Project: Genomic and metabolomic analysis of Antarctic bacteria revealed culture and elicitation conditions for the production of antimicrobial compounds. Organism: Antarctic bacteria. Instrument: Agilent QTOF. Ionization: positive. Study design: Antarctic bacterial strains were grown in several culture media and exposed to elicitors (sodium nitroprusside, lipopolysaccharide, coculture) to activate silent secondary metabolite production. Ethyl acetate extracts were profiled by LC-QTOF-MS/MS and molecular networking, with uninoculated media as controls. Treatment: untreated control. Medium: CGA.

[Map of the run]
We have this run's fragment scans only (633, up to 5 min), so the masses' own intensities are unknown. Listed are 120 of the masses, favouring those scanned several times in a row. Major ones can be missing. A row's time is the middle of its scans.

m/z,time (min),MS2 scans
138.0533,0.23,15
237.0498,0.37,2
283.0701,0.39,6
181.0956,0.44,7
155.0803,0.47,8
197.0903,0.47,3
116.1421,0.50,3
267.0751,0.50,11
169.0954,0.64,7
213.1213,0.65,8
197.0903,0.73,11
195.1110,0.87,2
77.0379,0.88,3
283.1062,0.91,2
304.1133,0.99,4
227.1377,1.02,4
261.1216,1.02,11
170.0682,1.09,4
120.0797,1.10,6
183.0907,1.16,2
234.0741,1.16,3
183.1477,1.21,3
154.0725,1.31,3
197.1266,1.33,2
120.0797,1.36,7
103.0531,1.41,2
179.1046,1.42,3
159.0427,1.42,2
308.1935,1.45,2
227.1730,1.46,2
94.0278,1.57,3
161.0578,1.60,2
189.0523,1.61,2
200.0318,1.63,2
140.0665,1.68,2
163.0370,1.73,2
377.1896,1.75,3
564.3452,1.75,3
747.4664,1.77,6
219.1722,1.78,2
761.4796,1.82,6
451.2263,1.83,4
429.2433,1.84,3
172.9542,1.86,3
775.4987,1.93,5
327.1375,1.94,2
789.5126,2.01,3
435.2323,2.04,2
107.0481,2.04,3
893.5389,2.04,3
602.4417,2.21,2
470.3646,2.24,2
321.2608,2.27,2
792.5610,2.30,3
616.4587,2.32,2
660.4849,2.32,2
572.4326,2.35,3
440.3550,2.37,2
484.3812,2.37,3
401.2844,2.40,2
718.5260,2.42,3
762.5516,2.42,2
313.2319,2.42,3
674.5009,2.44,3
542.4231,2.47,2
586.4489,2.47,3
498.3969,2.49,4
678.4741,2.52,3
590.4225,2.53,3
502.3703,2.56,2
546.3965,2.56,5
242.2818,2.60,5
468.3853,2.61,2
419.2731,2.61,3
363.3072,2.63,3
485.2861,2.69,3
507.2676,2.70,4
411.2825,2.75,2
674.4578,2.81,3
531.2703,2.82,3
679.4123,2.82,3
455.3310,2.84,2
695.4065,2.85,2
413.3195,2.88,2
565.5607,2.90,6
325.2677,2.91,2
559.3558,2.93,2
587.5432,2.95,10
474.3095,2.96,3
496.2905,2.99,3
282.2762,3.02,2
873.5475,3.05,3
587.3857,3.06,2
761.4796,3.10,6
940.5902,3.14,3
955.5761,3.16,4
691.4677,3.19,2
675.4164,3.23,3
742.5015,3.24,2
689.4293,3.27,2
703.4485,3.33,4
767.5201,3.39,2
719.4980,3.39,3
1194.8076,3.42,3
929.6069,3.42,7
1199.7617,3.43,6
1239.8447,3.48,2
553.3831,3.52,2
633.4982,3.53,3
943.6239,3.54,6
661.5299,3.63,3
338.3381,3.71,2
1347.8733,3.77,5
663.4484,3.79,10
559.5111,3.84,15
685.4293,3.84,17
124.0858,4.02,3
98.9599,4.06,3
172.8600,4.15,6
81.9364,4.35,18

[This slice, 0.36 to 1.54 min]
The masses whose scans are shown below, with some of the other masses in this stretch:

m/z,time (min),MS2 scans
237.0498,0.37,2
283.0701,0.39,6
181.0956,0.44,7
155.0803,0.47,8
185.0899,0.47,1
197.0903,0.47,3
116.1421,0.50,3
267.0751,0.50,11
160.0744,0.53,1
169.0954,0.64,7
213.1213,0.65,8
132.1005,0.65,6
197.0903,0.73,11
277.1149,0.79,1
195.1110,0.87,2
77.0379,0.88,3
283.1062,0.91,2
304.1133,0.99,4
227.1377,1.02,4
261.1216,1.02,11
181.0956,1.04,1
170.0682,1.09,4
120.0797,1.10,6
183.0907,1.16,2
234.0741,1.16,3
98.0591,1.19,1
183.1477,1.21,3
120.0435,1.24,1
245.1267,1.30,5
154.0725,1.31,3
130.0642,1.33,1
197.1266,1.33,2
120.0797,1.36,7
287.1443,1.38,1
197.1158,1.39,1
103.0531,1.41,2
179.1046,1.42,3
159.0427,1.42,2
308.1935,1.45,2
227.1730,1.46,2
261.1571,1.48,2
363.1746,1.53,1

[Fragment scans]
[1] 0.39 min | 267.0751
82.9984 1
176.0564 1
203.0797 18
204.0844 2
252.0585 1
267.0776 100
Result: Tentative composition C10H16N2NaO3S+.
Chance of each structure for C10H16N2O3S [M+Na]+: 0.41 Cyclo(L-Pro-OMet), C[S+]([O-])CCC1NC(=O)C2CCCN2C1=O; 0.59 not listed

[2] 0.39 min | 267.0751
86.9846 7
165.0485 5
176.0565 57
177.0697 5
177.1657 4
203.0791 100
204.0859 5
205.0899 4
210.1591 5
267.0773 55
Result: Tentative composition C10H16N2NaO3S+. This scan alone may not settle the call.
Chance of each structure for C10H16N2O3S [M+Na]+: 0.26 Cyclo(L-Pro-OMet), C[S+]([O-])CCC1NC(=O)C2CCCN2C1=O; 0.74 not listed
Fragment ions: 86.9846: C4NaO+; 165.0485: C8H9N2S+; 203.0791: C9H12N2NaO2+ (CH4OS lost); 267.0773: precursor

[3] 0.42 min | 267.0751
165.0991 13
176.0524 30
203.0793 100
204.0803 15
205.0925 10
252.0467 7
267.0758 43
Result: Tentative composition C10H16N2NaO3S+.
Chance of each structure for C10H16N2O3S [M+Na]+: 0.41 Cyclo(L-Pro-OMet), C[S+]([O-])CCC1NC(=O)C2CCCN2C1=O; 0.59 not listed
Fragment ions: 165.0991: C7H14N2NaO+; 176.0524: C10H10NS+; 203.0793: C9H12N2NaO2+ (CH4OS lost); 205.0925: C9H14N2NaO2+ (CH2OS lost); 267.0758: precursor

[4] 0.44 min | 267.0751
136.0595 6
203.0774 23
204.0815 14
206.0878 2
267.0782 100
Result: Tentative composition C10H16N2NaO3S+. This scan alone may not settle the call.
Chance of each structure for C10H16N2O3S [M+Na]+: 0.26 Cyclo(L-Pro-OMet), C[S+]([O-])CCC1NC(=O)C2CCCN2C1=O; 0.74 not listed
Fragment ions: 203.0774: C9H12N2NaO2+ (CH4OS lost); 267.0782: precursor

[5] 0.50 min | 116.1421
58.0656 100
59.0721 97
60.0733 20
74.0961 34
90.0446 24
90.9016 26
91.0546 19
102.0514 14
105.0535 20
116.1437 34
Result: The ion is C7H18N+. This scan alone may not settle the call.
Chance of each structure for C7H18N [M]+: 0.12 butyl(trimethyl)azanium, CCCC[N+](C)(C)C; 0.88 not listed
Fragment ions: 58.0656: C3H8N+ (C4H10 lost); 74.0961: C4H12N+ (C3H6 lost); 116.1437: precursor

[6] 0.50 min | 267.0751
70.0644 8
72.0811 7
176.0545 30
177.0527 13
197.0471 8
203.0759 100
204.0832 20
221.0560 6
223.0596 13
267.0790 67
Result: Tentative composition C10H16N2NaO3S+. This scan alone may not settle the call.

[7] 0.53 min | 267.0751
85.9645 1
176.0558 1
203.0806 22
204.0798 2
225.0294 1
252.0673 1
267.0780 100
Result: Tentative composition C10H16N2NaO3S+.

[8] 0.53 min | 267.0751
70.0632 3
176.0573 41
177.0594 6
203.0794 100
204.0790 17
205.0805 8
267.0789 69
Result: Tentative composition C10H16N2NaO3S+.
Chance of each structure for C10H16N2O3S [M+Na]+: 0.41 Cyclo(L-Pro-OMet), C[S+]([O-])CCC1NC(=O)C2CCCN2C1=O; 0.59 not listed
Fragment ions: 203.0794: C9H12N2NaO2+ (CH4OS lost); 267.0789: precursor

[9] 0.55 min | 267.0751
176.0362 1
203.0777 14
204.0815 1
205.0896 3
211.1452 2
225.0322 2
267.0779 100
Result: Tentative composition C10H16N2NaO3S+. This scan alone may not settle the call.
Chance of each structure for C10H16N2O3S [M+Na]+: 0.26 Cyclo(L-Pro-OMet), C[S+]([O-])CCC1NC(=O)C2CCCN2C1=O; 0.74 not listed
Fragment ions: 203.0777: C9H12N2NaO2+ (CH4OS lost); 267.0779: precursor

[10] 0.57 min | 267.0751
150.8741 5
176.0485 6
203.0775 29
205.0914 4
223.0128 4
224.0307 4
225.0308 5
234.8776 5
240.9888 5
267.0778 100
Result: Tentative composition C10H16N2NaO3S+. This scan alone may not settle the call.
Chance of each structure for C10H16N2O3S [M+Na]+: 0.26 Cyclo(L-Pro-OMet), C[S+]([O-])CCC1NC(=O)C2CCCN2C1=O; 0.74 not listed
Fragment ions: 176.0485: C8H11NNaS+ (C2H5NO3 lost); 203.0775: C9H12N2NaO2+ (CH4OS lost); 223.0128: C7H8N2NaO3S+ (C3H8 lost); 225.0308: C7H10N2NaO3S+ (C3H6 lost); 267.0778: precursor

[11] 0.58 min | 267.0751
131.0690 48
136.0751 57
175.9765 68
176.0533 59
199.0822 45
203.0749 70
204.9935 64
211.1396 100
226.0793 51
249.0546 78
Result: Tentative composition C10H16N2NaO3S+. This scan alone may not settle the call.

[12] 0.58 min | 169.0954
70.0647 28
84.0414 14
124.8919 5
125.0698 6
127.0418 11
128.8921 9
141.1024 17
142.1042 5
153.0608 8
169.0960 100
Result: Tentative composition C8H13N2O2+.
Chance of each structure for C8H12N2O2 [M+H]+: 0.17 Cyclo(-Ala-Pro), CC1N=C(O)C2CCCN2C1=O; 0.83 not listed
Fragment ions: 70.0647: C4H8N+ (C4H5NO2 lost); 125.0698: C6H9N2O+ (C2H4O lost); 141.1024: C7H13N2O+ (CO lost); 169.0960: precursor

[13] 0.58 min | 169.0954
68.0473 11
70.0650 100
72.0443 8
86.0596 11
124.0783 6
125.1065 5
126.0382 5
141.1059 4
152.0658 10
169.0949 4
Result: Likely formula C8H12N2O2 ([M+H]+, ion C8H13N2O2+). This scan alone may not settle the call.
Chance of each structure for C8H12N2O2 [M+H]+: 0.36 Cyclo(-Ala-Pro), CC1N=C(O)C2CCCN2C1=O; 0.07 N-prop-2-enoylpyrrolidine-2-carboxamide, C=CC(=O)NC(=O)C1CCCN1; 0.57 not listed
Fragment ions: 70.0650: C4H8N+ (C4H5NO2 lost); 72.0443: C3H6NO+ (C5H7NO lost); 86.0596: C4H8NO+ (C4H5NO lost); 125.1065: C7H13N2+ (CO2 lost); 169.0949: precursor

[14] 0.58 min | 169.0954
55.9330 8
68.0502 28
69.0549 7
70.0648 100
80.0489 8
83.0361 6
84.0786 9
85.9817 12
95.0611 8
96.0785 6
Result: Likely formula C8H12N2O2 ([M+H]+, ion C8H13N2O2+). This scan alone may not settle the call.
Fragment ions: 68.0502: C4H6N+; 70.0648: C4H8N+ (C4H5NO2 lost); 80.0489: C5H6N+ (C3H7NO2 lost); 95.0611: C5H7N2+ (C3H6O2 lost)

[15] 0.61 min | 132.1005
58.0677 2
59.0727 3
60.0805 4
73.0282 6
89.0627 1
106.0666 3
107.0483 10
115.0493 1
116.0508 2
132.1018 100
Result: The ion is C6H14NO2+. This scan alone may not settle the call.

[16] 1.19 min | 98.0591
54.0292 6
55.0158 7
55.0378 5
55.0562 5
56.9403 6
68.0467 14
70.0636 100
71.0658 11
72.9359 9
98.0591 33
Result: Likely formula C5H7NO ([M+H]+, ion C5H8NO+). This scan alone may not settle the call.
Chance of each structure: 0.11 3,4-dihydro-2H-pyrrole-5-carbaldehyde, O=CC1=NCCC1 as [M+H]+; 0.06 Proline, O=C(O)C1CCCN1 as [M+H-H2O]+; 0.03 5-methyl-6H-1,3-oxazine, CC1=CN=COC1 as [M+H]+; 0.80 not listed
Fragment ions: 70.0636: C4H8N+ (CO lost); 98.0591: precursor

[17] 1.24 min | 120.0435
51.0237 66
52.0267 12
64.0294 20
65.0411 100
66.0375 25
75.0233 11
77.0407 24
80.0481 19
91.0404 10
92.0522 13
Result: The ion is C7H6NO+. This scan alone may not settle the call. Much of the strong signal is not assigned to this ion.

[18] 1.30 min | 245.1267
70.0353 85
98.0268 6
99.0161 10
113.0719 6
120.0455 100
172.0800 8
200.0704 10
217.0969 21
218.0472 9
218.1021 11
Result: [M+H]+ of C14H16N2O2; a weak lead is cyclo(L-Phe-D-Pro), O=C1NC(Cc2ccccc2)C(=O)N2CCCC12 or something close to it. This scan alone may not settle the call.
Chance of each structure for C14H16N2O2 [M+H]+: 0.25 cyclo(L-Phe-D-Pro), O=C1NC(Cc2ccccc2)C(=O)N2CCCC12; 0.75 not listed
Fragment ions: 113.0719: C5H9N2O+; 120.0455: C7H6NO+; 200.0704: C12H10NO2+ (C2H7N lost); 217.0969: C12H13N2O2+ (C2H4 lost)

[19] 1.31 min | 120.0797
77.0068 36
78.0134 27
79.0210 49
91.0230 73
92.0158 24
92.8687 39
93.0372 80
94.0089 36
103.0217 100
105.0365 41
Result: Tentative composition C8H10N+. This scan alone may not settle the call.

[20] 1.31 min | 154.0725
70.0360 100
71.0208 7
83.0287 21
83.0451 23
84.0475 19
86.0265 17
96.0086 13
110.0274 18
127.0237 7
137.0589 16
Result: Tentative composition C5H8N5O+. This scan alone may not settle the call.

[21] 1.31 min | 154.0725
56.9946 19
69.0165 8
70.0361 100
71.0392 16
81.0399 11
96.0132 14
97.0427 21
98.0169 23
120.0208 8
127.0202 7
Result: Tentative composition C5H8N5O+. This scan alone may not settle the call. Much of the strong signal is not assigned to this ion.

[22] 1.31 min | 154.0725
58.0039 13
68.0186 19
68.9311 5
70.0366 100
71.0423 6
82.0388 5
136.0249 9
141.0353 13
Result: Tentative composition C5H8N5O+. This scan alone may not settle the call. Much of the strong signal is not assigned to this ion.

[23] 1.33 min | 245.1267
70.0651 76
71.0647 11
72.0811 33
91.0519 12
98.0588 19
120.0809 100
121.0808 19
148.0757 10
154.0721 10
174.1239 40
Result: Likely formula C14H16N2O2 ([M+H]+, ion C14H17N2O2+). Likely class: Carboxylic acids and derivatives.
Chance of each structure: 0.07 cyclo(L-Phe-D-Pro), O=C1NC(Cc2ccccc2)C(=O)N2CCCC12 as [M+H]+; 0.05 Prolylyphenylalanine, O=C(O)C(Cc1ccccc1)NC(=O)C1CCCN1 as [M+H-H2O]+; 0.88 not listed
Fragment ions: 70.0651: C4H8N+; 72.0811: C4H10N+; 98.0588: C5H8NO+; 120.0809: C8H10N+; 148.0757: C9H10NO+ (C5H7NO lost)

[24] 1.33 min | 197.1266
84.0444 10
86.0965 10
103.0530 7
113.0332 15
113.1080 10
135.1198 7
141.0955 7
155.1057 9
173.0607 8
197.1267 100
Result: [M+H]+ of C10H16N2O2; a weak lead is Fasoracetam, O=C1CCC(C(=O)N2CCCCC2)N1 or something close to it.
Chance of each structure for C10H16N2O2 [M+H]+: 0.43 Fasoracetam, O=C1CCC(C(=O)N2CCCCC2)N1; 0.57 not listed
Fragment ions: 84.0444: C4H6NO+; 86.0965: C5H12N+; 103.0530: C8H7+; 113.0332: C4H5N2O2+ (C6H12 lost); 113.1080: C6H13N2+ (C4H4O2 lost); 155.1057: C9H15O2+ (CH2N2 lost); 197.1267: precursor

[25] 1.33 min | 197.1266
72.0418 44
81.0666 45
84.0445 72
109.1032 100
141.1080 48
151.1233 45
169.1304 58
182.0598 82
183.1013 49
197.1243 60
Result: Low-mass fragments fit 84.0445 C4H6NO+. Often a marker: 84.0445 (glutamate or glutamine fragment); isomers are possible. No formula scored well. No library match.

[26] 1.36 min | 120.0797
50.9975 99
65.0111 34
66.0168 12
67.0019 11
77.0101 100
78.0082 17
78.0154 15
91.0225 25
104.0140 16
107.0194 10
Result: Tentative composition C8H10N+. This scan alone may not settle the call. Much of the strong signal is not assigned to this ion.

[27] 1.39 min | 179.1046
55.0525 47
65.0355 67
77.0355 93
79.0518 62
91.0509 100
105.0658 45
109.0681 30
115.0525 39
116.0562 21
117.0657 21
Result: The ion is C11H15O2+. This scan alone may not settle the call. Much of the strong signal is not assigned to this ion.

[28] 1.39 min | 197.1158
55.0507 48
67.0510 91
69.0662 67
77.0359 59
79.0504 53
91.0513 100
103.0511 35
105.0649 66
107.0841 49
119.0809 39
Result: Tentative composition C11H17O3+. Much of the strong signal is not assigned to this ion.

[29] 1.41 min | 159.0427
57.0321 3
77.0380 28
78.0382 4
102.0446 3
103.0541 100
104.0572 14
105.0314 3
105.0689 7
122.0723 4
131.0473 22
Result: Likely formula C10H6O2 ([M+H]+, ion C10H7O2+). This scan alone may not settle the call.
Chance of each structure: 0.16 1,4-Naphthoquinone, O=C1C=CC(=O)c2ccccc21 as [M+H]+; 0.08 1,2-Naphthoquinone, O=C1C=Cc2ccccc2C1=O as [M+H]+; 0.04 4-oxo-4-phenylbut-2-enoic acid, O=C(O)C=CC(=O)c1ccccc1 as [M+H-H2O]+; 0.72 not listed
Fragment ions: 77.0380: C6H5+ (C4H2O2 lost); 103.0541: C8H7+ (C2O2 lost); 131.0473: C9H7O+ (CO lost)

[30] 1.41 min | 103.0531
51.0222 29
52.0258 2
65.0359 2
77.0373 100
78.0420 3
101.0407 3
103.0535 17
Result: The ion is C8H7+.
Fragment ions: 51.0222: C4H3+ (C4H4 lost); 77.0373: C6H5+ (C2H2 lost); 103.0535: precursor

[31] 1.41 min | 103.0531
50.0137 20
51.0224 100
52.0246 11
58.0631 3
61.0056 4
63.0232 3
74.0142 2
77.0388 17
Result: The ion is C8H7+. This scan alone may not settle the call.
Fragment ions: 51.0224: C4H3+ (C4H4 lost); 77.0388: C6H5+ (C2H2 lost)

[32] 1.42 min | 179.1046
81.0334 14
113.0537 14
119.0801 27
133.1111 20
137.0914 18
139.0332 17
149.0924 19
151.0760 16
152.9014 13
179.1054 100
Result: The ion is C11H15O2+. This scan alone may not settle the call.

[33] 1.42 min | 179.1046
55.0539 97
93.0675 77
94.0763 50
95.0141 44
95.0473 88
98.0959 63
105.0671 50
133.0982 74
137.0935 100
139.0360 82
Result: The ion is C11H15O2+. This scan alone may not settle the call. Much of the strong signal is not assigned to this ion.

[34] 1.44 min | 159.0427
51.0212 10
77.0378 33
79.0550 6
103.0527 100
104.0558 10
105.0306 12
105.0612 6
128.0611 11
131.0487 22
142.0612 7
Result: Likely formula C10H6O2 ([M+H]+, ion C10H7O2+).
Chance of each structure: 0.22 1,4-Naphthoquinone, O=C1C=CC(=O)c2ccccc21 as [M+H]+; 0.10 1,2-Naphthoquinone, O=C1C=Cc2ccccc2C1=O as [M+H]+; 0.05 4-oxo-4-phenylbut-2-enoic acid, O=C(O)C=CC(=O)c1ccccc1 as [M+H-H2O]+; 0.03 3-methylideneindene-1,2-dione, C=C1C(=O)C(=O)c2ccccc21 as [M+H]+; 0.60 not listed
Fragment ions: 51.0212: C4H3+; 77.0378: C6H5+ (C4H2O2 lost); 103.0527: C8H7+ (C2O2 lost); 131.0487: C9H7O+ (CO lost)

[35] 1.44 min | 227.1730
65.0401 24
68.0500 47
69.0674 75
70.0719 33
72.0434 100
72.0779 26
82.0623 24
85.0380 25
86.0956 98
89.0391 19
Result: The ion is C12H23N2O2+. This scan alone may not settle the call. Much of the strong signal is not assigned to this ion.

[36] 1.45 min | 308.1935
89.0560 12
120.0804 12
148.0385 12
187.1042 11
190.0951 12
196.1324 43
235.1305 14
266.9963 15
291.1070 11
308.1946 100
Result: Tentative composition C16H26N3O3+. This scan alone may not settle the call.

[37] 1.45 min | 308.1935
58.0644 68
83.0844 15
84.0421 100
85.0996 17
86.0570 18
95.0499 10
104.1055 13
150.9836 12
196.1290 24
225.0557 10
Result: Tentative composition C16H26N3O3+. This scan alone may not settle the call. Much of the strong signal is not assigned to this ion.

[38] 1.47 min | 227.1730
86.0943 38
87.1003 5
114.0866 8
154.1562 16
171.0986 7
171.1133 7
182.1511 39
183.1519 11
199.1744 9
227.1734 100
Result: The ion is C12H23N2O2+. This scan alone may not settle the call.

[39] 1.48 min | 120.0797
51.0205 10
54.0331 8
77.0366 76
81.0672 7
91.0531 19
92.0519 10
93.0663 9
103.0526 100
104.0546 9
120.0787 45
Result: The ion is C8H10N+. This scan alone may not settle the call.
Fragment ions: 54.0331: C3H4N+ (C5H6 lost); 91.0531: C7H7+ (CH3N lost); 103.0526: C8H7+ (NH3 lost)

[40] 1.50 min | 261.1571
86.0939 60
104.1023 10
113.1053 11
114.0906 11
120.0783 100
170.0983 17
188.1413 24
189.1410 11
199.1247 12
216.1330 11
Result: Tentative composition C15H21N2O2+. Much of the strong signal is not assigned to this ion.

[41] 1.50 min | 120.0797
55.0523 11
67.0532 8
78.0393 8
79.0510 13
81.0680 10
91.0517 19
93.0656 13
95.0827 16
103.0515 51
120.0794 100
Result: The ion is C8H10N+.

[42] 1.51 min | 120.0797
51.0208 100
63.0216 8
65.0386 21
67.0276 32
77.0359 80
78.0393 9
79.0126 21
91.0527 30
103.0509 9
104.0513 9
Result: The ion is C8H10N+. This scan alone may not settle the call. Much of the strong signal is not assigned to this ion.

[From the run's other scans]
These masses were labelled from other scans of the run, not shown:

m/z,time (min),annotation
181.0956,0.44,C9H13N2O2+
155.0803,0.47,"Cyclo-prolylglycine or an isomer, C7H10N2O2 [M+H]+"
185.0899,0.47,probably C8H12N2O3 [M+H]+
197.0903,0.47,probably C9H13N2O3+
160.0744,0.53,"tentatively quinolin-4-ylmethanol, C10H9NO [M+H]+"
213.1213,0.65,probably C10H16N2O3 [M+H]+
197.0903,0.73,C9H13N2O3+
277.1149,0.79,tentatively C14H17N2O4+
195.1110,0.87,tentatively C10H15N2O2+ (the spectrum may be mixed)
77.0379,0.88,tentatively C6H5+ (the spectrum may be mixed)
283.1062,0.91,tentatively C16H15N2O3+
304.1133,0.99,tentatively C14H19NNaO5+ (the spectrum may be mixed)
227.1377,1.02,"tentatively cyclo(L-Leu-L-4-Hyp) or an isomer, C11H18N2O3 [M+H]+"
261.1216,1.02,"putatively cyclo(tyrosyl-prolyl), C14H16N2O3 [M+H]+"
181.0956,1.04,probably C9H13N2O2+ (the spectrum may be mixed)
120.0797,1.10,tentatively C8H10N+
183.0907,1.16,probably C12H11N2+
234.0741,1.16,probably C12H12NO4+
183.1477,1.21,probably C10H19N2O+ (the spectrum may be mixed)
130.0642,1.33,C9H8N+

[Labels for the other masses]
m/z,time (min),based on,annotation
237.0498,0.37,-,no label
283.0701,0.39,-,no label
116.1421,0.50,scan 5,probably C7H18N+
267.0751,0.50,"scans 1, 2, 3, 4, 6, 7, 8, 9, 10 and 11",tentatively C10H16N2NaO3S+
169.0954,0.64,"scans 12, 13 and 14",probably C8H12N2O2 [M+H]+
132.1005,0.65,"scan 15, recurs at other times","probably C6H14NO2+ (perhaps background, or a peak's tail)"
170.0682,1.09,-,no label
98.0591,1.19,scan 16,probably C5H7NO [M+H]+
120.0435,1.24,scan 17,probably C7H6NO+ (the spectrum may be mixed)
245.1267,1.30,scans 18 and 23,"tentatively cyclo(L-Phe-D-Pro) or an isomer, C14H16N2O2 [M+H]+"
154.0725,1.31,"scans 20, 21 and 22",tentatively C5H8N5O+
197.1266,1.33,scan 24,"tentatively Fasoracetam or an isomer, C10H16N2O2 [M+H]+"
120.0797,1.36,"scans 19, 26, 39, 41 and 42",tentatively C8H10N+
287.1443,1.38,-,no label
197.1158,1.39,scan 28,tentatively C11H17O3+ (the spectrum may be mixed)
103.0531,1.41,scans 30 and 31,C8H7+
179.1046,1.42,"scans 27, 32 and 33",probably C11H15O2+ (the spectrum may be mixed)
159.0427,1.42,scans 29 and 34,probably C10H6O2 [M+H]+
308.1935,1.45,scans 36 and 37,tentatively C16H26N3O3+
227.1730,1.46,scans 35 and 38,probably C12H23N2O2+ (the spectrum may be mixed)
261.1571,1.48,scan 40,tentatively C15H21N2O2+ (the spectrum may be mixed)
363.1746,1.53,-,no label